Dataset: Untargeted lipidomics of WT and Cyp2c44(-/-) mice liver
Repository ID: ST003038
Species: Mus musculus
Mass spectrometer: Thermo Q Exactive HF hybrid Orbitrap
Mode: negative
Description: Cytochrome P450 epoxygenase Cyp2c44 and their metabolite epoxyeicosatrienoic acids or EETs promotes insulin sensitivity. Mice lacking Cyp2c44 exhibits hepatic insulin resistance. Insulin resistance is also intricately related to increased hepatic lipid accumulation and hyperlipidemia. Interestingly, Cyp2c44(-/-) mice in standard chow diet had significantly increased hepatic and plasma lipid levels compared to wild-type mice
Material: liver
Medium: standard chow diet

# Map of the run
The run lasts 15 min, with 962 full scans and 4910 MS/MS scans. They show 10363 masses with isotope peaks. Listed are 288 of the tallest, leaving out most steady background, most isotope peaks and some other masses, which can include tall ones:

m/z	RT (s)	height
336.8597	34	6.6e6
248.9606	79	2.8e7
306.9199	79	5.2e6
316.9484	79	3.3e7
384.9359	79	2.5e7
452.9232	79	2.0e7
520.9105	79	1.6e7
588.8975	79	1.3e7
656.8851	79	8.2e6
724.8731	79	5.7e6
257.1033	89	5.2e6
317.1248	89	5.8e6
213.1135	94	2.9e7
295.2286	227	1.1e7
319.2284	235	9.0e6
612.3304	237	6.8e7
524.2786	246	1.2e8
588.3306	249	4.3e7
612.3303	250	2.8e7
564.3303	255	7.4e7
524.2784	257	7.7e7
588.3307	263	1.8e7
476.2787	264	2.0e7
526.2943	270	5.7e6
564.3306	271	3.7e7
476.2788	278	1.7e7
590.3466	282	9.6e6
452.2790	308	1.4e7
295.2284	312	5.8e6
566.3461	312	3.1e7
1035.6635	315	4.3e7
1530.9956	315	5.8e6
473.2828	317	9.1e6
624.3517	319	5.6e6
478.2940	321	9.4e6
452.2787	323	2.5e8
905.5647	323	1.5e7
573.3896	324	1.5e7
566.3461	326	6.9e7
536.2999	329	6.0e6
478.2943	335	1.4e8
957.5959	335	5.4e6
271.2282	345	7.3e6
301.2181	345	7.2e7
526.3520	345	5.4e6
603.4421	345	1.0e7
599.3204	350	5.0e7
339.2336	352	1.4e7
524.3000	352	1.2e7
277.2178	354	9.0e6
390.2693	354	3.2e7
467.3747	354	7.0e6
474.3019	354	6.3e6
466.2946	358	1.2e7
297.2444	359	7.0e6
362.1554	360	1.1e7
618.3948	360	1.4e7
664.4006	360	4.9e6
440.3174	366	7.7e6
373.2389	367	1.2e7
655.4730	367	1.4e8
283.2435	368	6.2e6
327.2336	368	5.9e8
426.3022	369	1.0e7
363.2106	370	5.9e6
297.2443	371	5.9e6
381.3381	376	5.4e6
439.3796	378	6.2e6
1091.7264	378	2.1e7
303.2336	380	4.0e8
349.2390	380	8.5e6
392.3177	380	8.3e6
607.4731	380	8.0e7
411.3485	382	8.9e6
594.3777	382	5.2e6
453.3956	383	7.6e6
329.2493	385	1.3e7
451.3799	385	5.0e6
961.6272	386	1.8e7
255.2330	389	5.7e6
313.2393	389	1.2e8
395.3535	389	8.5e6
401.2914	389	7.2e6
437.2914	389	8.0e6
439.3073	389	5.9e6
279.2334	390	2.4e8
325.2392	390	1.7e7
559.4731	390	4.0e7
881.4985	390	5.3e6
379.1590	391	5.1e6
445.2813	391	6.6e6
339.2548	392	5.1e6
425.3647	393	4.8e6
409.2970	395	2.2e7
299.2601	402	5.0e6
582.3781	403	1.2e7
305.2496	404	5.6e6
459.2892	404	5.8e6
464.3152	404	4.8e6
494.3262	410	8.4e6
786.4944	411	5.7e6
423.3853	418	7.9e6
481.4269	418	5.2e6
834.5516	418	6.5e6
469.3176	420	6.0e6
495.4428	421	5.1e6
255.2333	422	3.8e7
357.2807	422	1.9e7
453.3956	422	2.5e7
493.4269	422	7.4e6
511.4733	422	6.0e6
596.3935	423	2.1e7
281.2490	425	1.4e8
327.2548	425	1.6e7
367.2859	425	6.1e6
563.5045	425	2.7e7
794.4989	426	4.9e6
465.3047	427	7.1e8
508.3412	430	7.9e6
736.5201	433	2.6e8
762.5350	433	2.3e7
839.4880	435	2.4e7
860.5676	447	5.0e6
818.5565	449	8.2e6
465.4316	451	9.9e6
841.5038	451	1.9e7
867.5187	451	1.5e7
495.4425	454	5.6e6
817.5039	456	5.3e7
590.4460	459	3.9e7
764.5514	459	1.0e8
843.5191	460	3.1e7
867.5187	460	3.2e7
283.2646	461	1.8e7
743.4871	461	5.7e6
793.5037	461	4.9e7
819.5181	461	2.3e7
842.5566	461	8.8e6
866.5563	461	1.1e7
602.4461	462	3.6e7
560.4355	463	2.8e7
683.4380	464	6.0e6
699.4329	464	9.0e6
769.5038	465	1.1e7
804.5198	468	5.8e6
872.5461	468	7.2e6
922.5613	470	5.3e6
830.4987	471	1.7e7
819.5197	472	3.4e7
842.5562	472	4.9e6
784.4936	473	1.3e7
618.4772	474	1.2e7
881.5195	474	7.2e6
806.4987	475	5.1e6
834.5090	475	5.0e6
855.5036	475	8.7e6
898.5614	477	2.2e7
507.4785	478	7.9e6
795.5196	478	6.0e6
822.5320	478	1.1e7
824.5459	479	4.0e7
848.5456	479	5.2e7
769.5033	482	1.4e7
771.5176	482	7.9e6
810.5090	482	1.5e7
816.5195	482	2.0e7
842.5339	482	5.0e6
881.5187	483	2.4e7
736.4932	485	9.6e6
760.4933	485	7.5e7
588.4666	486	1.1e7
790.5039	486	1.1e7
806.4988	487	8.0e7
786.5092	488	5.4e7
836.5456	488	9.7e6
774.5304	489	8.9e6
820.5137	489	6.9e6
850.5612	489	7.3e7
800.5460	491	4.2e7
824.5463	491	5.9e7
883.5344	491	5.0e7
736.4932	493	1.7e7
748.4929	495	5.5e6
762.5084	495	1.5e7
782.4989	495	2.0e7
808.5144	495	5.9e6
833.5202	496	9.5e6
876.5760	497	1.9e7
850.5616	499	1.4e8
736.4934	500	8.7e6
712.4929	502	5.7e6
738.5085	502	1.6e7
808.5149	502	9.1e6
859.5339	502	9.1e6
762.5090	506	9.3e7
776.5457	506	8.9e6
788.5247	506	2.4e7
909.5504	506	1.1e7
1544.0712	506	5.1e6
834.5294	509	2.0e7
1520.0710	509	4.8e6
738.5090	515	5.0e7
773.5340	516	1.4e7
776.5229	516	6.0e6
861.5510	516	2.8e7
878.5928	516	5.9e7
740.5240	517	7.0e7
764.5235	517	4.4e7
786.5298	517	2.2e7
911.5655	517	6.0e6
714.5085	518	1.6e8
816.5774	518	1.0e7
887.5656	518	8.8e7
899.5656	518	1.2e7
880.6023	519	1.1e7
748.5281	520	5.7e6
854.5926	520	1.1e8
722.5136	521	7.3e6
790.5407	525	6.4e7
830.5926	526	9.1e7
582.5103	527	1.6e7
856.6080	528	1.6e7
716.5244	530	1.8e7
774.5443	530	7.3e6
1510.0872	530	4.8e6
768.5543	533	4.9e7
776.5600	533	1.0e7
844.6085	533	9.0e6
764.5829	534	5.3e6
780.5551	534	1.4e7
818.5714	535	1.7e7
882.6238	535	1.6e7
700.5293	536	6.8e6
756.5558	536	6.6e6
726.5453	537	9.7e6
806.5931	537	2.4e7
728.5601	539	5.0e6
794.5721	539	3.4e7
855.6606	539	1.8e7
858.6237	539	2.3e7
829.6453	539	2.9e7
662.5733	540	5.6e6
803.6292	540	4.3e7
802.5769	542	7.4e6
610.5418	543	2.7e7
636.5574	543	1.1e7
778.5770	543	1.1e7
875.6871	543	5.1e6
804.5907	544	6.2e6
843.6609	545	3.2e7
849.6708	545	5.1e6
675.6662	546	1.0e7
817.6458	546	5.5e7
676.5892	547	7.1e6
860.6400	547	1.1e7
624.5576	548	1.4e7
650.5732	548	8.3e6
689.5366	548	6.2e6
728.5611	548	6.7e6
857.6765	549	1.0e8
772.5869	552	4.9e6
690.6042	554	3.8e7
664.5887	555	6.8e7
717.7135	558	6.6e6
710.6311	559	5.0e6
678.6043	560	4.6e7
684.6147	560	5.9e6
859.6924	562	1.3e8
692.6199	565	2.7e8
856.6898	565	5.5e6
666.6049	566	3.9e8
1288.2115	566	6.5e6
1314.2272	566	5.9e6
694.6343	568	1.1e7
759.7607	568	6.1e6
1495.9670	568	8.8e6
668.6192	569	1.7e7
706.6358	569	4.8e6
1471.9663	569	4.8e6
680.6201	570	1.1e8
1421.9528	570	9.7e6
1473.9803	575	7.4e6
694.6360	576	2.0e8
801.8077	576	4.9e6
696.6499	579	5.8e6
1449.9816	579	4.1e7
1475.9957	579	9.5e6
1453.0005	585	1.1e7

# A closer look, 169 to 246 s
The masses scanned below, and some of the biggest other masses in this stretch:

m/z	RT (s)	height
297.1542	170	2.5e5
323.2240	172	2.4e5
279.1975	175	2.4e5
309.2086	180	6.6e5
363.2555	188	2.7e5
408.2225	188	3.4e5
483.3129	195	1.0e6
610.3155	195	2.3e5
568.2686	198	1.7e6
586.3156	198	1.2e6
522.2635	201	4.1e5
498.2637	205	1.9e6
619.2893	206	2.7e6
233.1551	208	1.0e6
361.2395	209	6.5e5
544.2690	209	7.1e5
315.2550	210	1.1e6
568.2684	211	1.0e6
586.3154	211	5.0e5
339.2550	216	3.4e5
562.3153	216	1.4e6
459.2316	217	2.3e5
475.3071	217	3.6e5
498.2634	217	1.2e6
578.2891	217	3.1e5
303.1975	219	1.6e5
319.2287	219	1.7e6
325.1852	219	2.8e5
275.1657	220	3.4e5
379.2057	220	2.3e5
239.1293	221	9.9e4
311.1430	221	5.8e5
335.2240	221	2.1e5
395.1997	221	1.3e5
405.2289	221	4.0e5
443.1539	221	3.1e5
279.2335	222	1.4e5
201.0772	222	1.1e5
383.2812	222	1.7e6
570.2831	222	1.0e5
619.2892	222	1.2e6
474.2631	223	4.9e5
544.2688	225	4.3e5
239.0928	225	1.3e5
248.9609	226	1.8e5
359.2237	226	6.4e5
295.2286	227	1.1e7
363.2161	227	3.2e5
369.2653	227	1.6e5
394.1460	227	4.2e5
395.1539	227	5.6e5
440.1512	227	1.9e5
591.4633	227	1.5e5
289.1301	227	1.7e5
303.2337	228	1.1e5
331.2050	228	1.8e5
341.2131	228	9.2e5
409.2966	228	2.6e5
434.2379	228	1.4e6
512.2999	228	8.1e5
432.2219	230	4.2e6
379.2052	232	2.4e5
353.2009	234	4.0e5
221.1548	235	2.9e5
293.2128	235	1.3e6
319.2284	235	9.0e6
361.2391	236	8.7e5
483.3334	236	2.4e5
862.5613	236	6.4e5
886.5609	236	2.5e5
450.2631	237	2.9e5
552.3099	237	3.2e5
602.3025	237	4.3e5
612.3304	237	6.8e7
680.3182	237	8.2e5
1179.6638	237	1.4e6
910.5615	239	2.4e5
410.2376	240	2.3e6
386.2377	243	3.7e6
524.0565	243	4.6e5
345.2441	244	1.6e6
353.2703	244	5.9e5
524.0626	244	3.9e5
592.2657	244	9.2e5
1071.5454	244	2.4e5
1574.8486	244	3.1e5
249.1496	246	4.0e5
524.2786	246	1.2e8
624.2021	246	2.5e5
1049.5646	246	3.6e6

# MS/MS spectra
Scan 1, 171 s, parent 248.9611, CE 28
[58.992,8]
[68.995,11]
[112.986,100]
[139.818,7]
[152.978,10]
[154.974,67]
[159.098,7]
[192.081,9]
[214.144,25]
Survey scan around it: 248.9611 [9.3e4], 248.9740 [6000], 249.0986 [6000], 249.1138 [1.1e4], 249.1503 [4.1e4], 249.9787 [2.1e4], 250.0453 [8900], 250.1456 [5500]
Likely inorganic or metal-containing ion. (p = 0.80)

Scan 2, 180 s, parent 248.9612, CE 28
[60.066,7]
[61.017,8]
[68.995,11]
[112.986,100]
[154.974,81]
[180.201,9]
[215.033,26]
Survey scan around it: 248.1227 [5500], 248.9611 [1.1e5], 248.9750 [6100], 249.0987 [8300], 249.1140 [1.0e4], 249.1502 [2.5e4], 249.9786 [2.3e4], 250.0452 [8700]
Likely inorganic or metal-containing ion. (p = 0.80)

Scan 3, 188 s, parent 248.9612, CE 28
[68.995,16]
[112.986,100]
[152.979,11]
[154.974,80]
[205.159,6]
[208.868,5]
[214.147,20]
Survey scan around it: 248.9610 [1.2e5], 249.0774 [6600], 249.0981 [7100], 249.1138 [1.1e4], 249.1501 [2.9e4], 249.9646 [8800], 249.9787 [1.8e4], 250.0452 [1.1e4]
Likely inorganic or metal-containing ion. (p = 0.80)

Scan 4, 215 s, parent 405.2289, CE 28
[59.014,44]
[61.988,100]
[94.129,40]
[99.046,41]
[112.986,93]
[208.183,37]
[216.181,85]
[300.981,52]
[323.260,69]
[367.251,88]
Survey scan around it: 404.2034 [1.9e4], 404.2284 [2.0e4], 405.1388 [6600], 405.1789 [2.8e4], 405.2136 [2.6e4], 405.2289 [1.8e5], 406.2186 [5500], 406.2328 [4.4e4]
Tentative composition C23H33O6-. Another ion of the same compound would help confirm this. Some main peaks are unassigned, so the spectrum may be mixed.

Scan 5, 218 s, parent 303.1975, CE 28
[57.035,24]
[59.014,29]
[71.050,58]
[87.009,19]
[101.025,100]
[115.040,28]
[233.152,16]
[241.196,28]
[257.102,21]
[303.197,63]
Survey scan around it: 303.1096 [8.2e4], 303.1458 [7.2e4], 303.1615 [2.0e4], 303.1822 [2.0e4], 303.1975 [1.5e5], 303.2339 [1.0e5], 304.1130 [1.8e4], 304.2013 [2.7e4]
Fragments: 241.196 C18H25-, 101.025 C4H5O3-, 71.050 C4H7O-, 59.014 C2H3O2-. Tentative composition C19H27O3-. (p = 0.83) The spectrum may be mixed.

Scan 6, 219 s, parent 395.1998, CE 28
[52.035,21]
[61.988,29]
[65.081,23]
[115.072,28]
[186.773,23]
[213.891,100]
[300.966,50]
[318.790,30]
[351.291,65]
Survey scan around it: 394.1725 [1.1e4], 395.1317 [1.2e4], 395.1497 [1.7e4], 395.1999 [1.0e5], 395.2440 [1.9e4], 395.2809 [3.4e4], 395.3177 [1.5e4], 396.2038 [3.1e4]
Tentative composition C22H32ClO4-. Another ion of the same compound would help confirm this. Some main peaks are unassigned, so the spectrum may be mixed. The spectrum may be mixed.

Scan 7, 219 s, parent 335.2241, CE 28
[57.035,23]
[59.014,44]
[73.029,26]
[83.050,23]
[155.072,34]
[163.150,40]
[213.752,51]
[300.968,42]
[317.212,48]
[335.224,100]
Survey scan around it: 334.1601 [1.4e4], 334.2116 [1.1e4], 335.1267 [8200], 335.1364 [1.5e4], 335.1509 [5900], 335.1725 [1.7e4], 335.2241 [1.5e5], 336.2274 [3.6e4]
Peaks explained: 317.212 C20H29O3-, 163.150 C12H19-, 59.014 C2H3O2-. Tentative composition C20H31O4-. (p = 0.75)

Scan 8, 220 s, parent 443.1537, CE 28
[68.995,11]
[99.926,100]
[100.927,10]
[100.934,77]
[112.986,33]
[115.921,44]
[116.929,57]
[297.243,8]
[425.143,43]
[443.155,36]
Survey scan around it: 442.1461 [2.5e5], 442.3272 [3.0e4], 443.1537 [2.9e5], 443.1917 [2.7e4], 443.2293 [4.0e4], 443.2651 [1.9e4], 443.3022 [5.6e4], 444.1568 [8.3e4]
Losses from the precursor: H2O to 425.143. Tentative composition C18H26F3O9-. Another ion of the same compound would help confirm this. Some main peaks are unassigned, so the spectrum may be mixed.

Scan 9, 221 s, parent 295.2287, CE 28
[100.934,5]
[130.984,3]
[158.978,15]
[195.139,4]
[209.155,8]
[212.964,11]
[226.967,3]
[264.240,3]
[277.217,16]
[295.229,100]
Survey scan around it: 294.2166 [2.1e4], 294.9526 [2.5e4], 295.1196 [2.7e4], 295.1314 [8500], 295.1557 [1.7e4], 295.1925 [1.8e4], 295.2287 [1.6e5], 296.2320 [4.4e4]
Losses from the precursor: H2O to 277.217. The ion is C18H31O3-. This scan alone may not settle the call.

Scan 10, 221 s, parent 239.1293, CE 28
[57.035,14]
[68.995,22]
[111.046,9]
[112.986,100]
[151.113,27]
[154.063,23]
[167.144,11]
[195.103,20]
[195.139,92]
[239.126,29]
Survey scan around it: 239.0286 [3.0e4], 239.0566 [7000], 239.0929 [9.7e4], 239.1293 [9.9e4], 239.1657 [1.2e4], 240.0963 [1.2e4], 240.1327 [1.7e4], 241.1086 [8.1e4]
Losses from the precursor: CO2 to 195.139. Fragments: 195.139 C12H19O2-, 151.113 C10H15O-. Tentative composition C13H19O4-. (p = 0.75) The spectrum may be mixed.

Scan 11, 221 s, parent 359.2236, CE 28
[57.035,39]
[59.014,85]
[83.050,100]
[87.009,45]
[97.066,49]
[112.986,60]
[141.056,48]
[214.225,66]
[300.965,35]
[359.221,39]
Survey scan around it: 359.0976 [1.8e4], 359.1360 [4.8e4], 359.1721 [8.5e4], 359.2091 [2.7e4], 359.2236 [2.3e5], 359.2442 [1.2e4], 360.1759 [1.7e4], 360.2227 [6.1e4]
Tentative composition C22H31O4-. This scan alone may not settle the call. (p = 0.80)

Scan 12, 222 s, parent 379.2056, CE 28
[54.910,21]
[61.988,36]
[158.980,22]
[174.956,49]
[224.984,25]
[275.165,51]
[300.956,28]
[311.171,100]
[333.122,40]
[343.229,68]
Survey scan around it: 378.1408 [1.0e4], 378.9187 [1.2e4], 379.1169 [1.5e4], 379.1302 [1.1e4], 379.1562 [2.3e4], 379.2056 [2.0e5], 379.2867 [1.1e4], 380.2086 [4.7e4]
Losses from the precursor: HCl to 343.229. Tentative composition C22H32ClO3-. This scan alone may not settle the call. Some main peaks are unassigned, so the spectrum may be mixed.

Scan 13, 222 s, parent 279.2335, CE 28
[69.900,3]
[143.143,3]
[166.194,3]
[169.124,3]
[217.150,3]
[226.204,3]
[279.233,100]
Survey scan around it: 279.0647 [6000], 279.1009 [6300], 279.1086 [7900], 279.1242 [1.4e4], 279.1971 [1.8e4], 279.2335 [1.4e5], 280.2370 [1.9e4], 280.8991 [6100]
Tentative composition C18H31O2-.

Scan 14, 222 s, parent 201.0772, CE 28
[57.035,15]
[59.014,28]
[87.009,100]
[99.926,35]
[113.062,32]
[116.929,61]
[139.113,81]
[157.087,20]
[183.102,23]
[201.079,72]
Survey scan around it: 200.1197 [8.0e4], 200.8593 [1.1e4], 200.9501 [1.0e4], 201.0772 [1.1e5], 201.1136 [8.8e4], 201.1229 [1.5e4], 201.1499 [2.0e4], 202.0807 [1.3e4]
Tentative composition C9H13O5-. The call may need more than this one scan. (p = 0.71) The spectrum may be mixed.

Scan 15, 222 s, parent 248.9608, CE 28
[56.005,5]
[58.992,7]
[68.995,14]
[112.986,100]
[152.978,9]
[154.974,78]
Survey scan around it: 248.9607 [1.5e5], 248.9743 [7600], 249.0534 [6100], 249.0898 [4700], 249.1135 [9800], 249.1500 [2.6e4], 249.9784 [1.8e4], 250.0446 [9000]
Likely inorganic or metal-containing ion. (p = 0.80)

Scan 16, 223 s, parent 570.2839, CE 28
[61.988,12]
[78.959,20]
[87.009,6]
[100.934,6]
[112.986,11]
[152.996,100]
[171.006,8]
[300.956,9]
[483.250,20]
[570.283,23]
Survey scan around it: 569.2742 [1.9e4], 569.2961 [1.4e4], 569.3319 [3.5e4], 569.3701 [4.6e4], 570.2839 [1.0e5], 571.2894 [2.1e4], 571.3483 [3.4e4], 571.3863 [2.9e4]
Peaks explained: 171.006 C3H8O6P-, 152.996 C3H6O5P-, 78.959 O3P-. Tentative composition C28H45NO9P-. (p = 0.65)

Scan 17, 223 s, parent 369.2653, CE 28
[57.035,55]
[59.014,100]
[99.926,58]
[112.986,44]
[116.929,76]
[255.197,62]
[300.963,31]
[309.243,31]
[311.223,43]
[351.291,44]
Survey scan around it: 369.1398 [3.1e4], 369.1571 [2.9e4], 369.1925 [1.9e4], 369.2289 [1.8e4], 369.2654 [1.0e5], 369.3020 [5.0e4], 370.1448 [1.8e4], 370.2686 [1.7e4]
Losses from the precursor: C2H4O2 to 309.243. Fragments with one fitting formula: 59.014 C2H3O2-, 57.035 C3H5O-. Formula: undetermined. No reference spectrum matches. The spectrum may be mixed.

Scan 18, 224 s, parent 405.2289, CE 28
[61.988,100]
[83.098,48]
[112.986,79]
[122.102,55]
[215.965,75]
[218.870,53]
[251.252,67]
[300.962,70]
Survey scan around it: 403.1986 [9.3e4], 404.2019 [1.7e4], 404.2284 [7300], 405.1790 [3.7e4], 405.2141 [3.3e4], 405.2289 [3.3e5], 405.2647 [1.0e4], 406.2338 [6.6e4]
Tentative composition C23H33O6-. Another ion of the same compound would help confirm this. Some main peaks are unassigned, so the spectrum may be mixed.

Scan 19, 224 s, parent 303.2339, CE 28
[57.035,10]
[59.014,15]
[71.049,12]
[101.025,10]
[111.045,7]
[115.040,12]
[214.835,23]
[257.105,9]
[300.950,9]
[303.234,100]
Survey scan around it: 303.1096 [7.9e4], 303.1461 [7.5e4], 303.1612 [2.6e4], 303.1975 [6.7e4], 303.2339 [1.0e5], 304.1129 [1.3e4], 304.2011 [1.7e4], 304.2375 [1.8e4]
Tentative composition C20H31O2-. This scan alone may not settle the call. The spectrum may be mixed.

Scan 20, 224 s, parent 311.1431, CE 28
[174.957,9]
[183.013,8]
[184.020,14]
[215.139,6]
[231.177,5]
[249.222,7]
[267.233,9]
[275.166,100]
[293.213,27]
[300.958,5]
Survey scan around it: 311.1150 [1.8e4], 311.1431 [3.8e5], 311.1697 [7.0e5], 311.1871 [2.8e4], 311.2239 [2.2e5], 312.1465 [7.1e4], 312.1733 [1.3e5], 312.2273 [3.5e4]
Losses from the precursor: HCl to 275.166. Ion C17H24ClO3-, likely [M+Cl]- of C17H24O3; structure open. Another ion of the same compound would help confirm this. (p = 0.71) The spectrum may be mixed.

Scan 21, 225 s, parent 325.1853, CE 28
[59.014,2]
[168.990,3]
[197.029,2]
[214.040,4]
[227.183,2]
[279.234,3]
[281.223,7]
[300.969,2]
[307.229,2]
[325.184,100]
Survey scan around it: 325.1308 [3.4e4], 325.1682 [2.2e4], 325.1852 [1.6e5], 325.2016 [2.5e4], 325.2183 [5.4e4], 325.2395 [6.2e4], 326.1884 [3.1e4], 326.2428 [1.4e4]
Fragments with one fitting formula: 59.014 C2H3O2-. Formula: undetermined. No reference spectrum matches. The spectrum may be mixed.

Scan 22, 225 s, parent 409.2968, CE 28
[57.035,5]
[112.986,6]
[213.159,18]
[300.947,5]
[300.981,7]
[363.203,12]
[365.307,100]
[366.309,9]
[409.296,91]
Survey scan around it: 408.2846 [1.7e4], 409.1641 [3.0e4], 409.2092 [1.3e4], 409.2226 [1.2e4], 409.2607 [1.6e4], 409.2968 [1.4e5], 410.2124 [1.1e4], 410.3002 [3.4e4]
Losses from the precursor: CO2 to 365.307. Assigned product ions: 365.307 C23H41O3-, 57.035 C3H5O-. Ion C24H41O5-, likely [M-H]- of C24H42O5; structure open. (p = 0.76).
Chance of each structure for C24H42O5 [M-H]-: CCCCCCCCCCCCCCCCCC(O)=C1C(=O)OC(C)(C)OC1=O, p=4%; CCCCC(CC)CC1(C(=O)O)CC2OC2CC1(CC(CC)CCCC)C(=O)O, p=4%; CCCCC(CC)CC1(C(=O)O)CCC2OC2C1(CC(CC)CCCC)C(=O)O, p=4%; other, p=88%

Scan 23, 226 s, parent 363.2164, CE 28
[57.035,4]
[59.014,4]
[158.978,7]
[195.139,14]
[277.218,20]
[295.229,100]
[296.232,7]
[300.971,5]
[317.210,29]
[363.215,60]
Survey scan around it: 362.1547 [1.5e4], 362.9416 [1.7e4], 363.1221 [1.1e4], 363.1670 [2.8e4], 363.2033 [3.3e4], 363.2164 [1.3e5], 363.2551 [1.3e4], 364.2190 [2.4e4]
Appears at about the same time as scan 9, and the two masses fit one molecule, C18H32O3, as [M-H]- there and [M-H+HCOONa]- here. The ion is then C19H32NaO5-.

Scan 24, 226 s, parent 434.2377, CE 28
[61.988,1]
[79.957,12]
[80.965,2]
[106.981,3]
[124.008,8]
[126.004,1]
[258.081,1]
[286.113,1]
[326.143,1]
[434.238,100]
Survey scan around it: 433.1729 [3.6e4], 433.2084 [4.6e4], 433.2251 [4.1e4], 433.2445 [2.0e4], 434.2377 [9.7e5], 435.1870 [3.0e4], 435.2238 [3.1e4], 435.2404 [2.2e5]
Tentatively the lipid FA 22:6 amide of taurine (C24H37NO4S, [M-H]-). (p = 0.77)

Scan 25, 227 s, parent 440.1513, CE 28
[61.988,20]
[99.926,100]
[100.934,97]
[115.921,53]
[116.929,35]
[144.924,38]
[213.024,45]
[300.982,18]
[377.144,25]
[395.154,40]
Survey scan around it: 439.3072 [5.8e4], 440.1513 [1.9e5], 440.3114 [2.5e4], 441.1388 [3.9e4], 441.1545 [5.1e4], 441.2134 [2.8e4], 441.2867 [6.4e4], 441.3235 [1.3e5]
Formula: undetermined. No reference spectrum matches.

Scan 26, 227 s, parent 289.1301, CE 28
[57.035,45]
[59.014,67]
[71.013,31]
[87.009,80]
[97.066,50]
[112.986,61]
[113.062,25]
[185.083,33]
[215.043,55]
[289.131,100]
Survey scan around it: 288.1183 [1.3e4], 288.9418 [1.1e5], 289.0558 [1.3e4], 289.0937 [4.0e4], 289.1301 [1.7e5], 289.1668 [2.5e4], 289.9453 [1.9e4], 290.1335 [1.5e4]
Tentative composition C13H21O7-. This scan alone may not settle the call. (p = 0.71) The spectrum may be mixed.

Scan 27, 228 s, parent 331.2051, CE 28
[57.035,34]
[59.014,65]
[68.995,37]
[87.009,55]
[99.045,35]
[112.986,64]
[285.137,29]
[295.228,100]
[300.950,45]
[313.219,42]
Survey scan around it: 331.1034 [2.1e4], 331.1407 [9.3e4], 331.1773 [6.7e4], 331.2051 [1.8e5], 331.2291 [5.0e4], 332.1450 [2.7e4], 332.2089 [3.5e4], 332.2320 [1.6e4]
Elutes with scan 9, and together they fit one molecule, C18H32O3, as [M-H]- there and [M+Cl]- here. The ion is then C18H32ClO3-.

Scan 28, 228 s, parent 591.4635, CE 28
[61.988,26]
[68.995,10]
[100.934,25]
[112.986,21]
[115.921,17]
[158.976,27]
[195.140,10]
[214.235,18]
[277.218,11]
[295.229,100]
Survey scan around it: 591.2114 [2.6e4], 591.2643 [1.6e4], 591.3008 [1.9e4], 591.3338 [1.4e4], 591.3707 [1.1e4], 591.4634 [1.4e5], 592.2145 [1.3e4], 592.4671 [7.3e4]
Appears at about the same time as scan 9, and together they fit one molecule, C18H32O3, as [M-H]- there and [2M-H]- here. The ion is then C36H63O6-.

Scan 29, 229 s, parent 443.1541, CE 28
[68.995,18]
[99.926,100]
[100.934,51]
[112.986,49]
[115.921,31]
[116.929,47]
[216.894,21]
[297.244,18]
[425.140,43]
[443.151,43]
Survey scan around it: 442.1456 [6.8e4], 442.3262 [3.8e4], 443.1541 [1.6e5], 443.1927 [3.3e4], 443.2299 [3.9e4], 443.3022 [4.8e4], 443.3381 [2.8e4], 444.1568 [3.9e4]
Tentative composition C18H26F3O9-. Another ion of the same compound would help confirm this. Some main peaks are unassigned, so the spectrum may be mixed. The spectrum may be mixed.

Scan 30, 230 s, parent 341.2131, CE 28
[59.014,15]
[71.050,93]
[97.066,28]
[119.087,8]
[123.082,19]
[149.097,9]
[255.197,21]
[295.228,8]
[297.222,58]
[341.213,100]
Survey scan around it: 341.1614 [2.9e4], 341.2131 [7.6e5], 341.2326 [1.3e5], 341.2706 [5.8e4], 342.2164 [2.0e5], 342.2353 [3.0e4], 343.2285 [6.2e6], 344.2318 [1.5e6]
Fragments: 297.222 C21H29O-, 123.082 C8H11O-, 97.066 C6H9O-, 71.050 C4H7O-. Ion C22H29O3-, likely [M-H]- of C22H30O3; structure open. (p = 0.98) Class: Fatty Acyls.

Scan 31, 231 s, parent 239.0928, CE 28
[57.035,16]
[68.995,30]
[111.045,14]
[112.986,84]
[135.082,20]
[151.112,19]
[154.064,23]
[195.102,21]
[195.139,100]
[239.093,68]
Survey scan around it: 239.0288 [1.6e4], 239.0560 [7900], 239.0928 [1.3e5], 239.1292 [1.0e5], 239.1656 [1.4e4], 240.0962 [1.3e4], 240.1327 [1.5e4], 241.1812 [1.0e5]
Assigned ions: 195.102 C11H15O3-, 135.082 C9H11O-. Ion C12H15O5-, likely [M-H]- of C12H16O5; structure open. The spectrum may be mixed.

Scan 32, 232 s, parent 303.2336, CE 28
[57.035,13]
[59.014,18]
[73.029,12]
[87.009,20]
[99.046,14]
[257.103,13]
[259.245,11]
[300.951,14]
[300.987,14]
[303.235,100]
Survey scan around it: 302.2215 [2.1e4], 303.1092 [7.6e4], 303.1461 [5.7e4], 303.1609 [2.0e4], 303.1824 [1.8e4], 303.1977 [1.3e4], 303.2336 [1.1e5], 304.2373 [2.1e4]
Losses from the precursor: CO2 to 259.245. Tentative composition C20H31O2-. This scan alone may not settle the call. The spectrum may be mixed.

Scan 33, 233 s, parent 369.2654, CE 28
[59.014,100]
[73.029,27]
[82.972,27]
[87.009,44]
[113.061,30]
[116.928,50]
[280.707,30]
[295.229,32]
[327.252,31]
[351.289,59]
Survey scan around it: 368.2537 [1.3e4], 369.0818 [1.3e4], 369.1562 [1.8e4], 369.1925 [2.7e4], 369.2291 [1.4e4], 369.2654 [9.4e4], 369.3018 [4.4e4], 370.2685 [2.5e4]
Assigned ions: 87.009 C3H3O3-, 59.014 C2H3O2-. Tentative composition C21H37O5-. The spectrum may be mixed.

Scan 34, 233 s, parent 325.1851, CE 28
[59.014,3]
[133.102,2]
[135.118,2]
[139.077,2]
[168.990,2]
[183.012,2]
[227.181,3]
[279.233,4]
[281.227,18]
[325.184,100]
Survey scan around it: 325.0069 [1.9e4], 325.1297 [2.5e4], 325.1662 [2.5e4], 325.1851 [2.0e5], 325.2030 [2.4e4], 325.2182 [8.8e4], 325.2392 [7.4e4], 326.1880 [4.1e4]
Tentative composition C18H29O3S-. The call may need more than this one scan. The spectrum may be mixed.

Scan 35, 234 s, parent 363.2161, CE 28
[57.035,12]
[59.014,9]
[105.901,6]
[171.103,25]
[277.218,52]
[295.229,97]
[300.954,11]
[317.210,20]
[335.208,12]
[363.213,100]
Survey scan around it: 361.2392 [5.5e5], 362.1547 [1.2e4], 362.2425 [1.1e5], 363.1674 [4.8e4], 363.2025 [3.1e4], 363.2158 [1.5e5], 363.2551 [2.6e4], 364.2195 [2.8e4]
This mass peaks at the same time as that of scan 9, and the two masses fit one molecule, C18H32O3, as [M-H]- there and [M-H+HCOONa]- here. From this scan alone: Losses from the precursor: CH2O2 to 317.210. Fragments with one fitting formula: 171.103 C9H15O3-, 59.014 C2H3O2-, 57.035 C3H5O-. Formula: undetermined. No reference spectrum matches.

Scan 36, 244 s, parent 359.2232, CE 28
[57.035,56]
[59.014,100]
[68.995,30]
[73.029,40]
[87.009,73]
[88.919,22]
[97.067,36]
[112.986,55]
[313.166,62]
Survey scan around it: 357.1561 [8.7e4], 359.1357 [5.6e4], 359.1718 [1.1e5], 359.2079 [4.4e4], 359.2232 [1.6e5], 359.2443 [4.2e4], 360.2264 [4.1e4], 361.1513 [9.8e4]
The ion is C22H31O4-. This scan alone may not settle the call. (p = 0.94) The spectrum may be mixed.

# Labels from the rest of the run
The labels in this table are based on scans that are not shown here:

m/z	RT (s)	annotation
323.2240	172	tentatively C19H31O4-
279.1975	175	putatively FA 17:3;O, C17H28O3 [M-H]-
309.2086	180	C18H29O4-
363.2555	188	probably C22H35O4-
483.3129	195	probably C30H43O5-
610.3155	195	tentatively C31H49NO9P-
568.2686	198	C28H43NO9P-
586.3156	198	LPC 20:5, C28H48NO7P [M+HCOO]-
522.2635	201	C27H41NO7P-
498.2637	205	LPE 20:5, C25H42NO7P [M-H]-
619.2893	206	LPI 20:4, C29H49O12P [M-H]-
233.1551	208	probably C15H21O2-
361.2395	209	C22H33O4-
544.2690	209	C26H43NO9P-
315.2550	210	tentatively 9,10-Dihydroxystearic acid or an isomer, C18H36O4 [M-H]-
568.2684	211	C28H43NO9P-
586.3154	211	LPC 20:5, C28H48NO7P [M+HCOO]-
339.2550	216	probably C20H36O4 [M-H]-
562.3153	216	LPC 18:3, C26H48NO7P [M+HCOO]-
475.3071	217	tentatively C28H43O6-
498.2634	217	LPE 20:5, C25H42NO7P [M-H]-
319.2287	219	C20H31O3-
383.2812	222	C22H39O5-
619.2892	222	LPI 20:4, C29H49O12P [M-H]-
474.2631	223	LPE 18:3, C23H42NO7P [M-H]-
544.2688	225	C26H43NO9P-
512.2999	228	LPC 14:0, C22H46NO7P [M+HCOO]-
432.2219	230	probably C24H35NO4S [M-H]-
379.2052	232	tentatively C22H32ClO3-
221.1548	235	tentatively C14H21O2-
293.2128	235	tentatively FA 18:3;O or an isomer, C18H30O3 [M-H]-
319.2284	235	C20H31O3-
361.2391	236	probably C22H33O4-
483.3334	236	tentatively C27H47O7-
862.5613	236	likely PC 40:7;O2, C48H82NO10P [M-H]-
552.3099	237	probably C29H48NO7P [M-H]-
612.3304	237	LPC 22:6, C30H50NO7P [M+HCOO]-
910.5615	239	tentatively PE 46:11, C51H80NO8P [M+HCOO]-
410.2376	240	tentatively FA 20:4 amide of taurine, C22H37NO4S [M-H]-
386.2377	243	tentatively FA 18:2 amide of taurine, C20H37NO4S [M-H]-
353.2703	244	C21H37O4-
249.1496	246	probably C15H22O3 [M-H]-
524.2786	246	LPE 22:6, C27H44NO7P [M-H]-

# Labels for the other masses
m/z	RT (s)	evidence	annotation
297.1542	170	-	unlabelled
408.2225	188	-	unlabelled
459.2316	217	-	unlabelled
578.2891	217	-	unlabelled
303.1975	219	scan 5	tentatively C19H27O3- (the spectrum may be mixed)
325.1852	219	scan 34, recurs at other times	tentatively C18H29O3S- (the spectrum may be mixed) (perhaps background, or a peak's tail)
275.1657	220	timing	probably [M-H]- of the molecule that gives 311.1430 (C17H24O3)
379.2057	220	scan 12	tentatively C22H32ClO3- (the spectrum may be mixed)
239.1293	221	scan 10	tentatively C13H19O4- (the spectrum may be mixed)
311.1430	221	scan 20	probably C17H24O3 [M+Cl]- (the spectrum may be mixed)
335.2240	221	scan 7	tentatively C20H31O4-
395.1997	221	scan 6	tentatively C22H32ClO4- (the spectrum may be mixed)
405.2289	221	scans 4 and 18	tentatively C23H33O6- (the spectrum may be mixed)
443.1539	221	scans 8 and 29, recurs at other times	tentatively C18H26F3O9- (the spectrum may be mixed) (perhaps background, or a peak's tail)
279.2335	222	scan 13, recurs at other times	tentatively C18H31O2- (perhaps background, or a peak's tail)
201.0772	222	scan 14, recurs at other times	tentatively C9H13O5- (the spectrum may be mixed) (perhaps background, or a peak's tail)
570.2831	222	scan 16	tentatively C28H45NO9P-
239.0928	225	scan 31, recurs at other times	probably C12H16O5 [M-H]- (the spectrum may be mixed) (perhaps background, or a peak's tail)
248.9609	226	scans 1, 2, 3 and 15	probably an inorganic or metal-containing ion
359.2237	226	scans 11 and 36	tentatively C22H31O4-
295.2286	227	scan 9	probably C18H31O3-, which with 331.2050, 363.2161 and 591.4633 fits [M-H]- of C18H32O3
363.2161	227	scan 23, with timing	probably [M-H+HCOONa]- of the molecule that gives 295.2286 (C18H32O3)
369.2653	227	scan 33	tentatively C21H37O5- (the spectrum may be mixed)
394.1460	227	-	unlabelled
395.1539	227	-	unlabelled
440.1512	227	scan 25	unlabelled
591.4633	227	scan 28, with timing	probably [2M-H]- of the molecule that gives 295.2286 (C18H32O3)
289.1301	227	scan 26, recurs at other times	tentatively C13H21O7- (the spectrum may be mixed) (perhaps background, or a peak's tail)
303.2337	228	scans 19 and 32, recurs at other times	tentatively C20H31O2- (the spectrum may be mixed) (perhaps background, or a peak's tail)
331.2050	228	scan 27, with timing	probably [M+Cl]- of the molecule that gives 295.2286 (C18H32O3)
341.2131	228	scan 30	probably C22H30O3 [M-H]-
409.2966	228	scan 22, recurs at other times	probably C24H42O5 [M-H]- (perhaps background, or a peak's tail)
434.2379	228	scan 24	tentatively FA 22:6 amide of taurine, C24H37NO4S [M-H]-
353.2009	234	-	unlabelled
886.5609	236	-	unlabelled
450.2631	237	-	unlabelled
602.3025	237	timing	probably [M+Cl]- of the molecule that gives 612.3304 (LPC 22:6)
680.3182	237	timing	probably [M+HCOO+HCOONa]- of the molecule that gives 612.3304 (LPC 22:6)
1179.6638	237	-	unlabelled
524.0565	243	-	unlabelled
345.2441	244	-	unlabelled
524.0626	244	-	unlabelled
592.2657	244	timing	probably [M-H+HCOONa]- of the molecule that gives 524.2786 (LPE 22:6)
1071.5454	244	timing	probably [2M+Na-2H]- of the molecule that gives 524.2786 (LPE 22:6)
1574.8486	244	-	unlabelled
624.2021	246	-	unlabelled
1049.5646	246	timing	probably [2M-H]- of the molecule that gives 524.2786 (LPE 22:6)

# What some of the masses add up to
- At 221 s, 2 masses probably come from one molecule, C17H24O3: 311.1430 [M+Cl]- and 275.1657 [M-H]-.
- At 227 s, 4 masses probably come from one molecule, C18H32O3: 295.2286 [M-H]-, 331.2050 [M+Cl]-, 363.2161 [M-H+HCOONa]- and 591.4633 [2M-H]-.
- At 237 s, 3 masses probably come from one molecule, LPC 22:6 (C30H50NO7P): 612.3304 [M+HCOO]-, 602.3025 [M+Cl]- and 680.3182 [M+HCOO+HCOONa]-.
- At 246 s, 4 masses probably come from one molecule, LPE 22:6 (C27H44NO7P): 524.2786 [M-H]-, 592.2657 [M-H+HCOONa]-, 1049.5646 [2M-H]- and 1071.5454 [2M+Na-2H]-.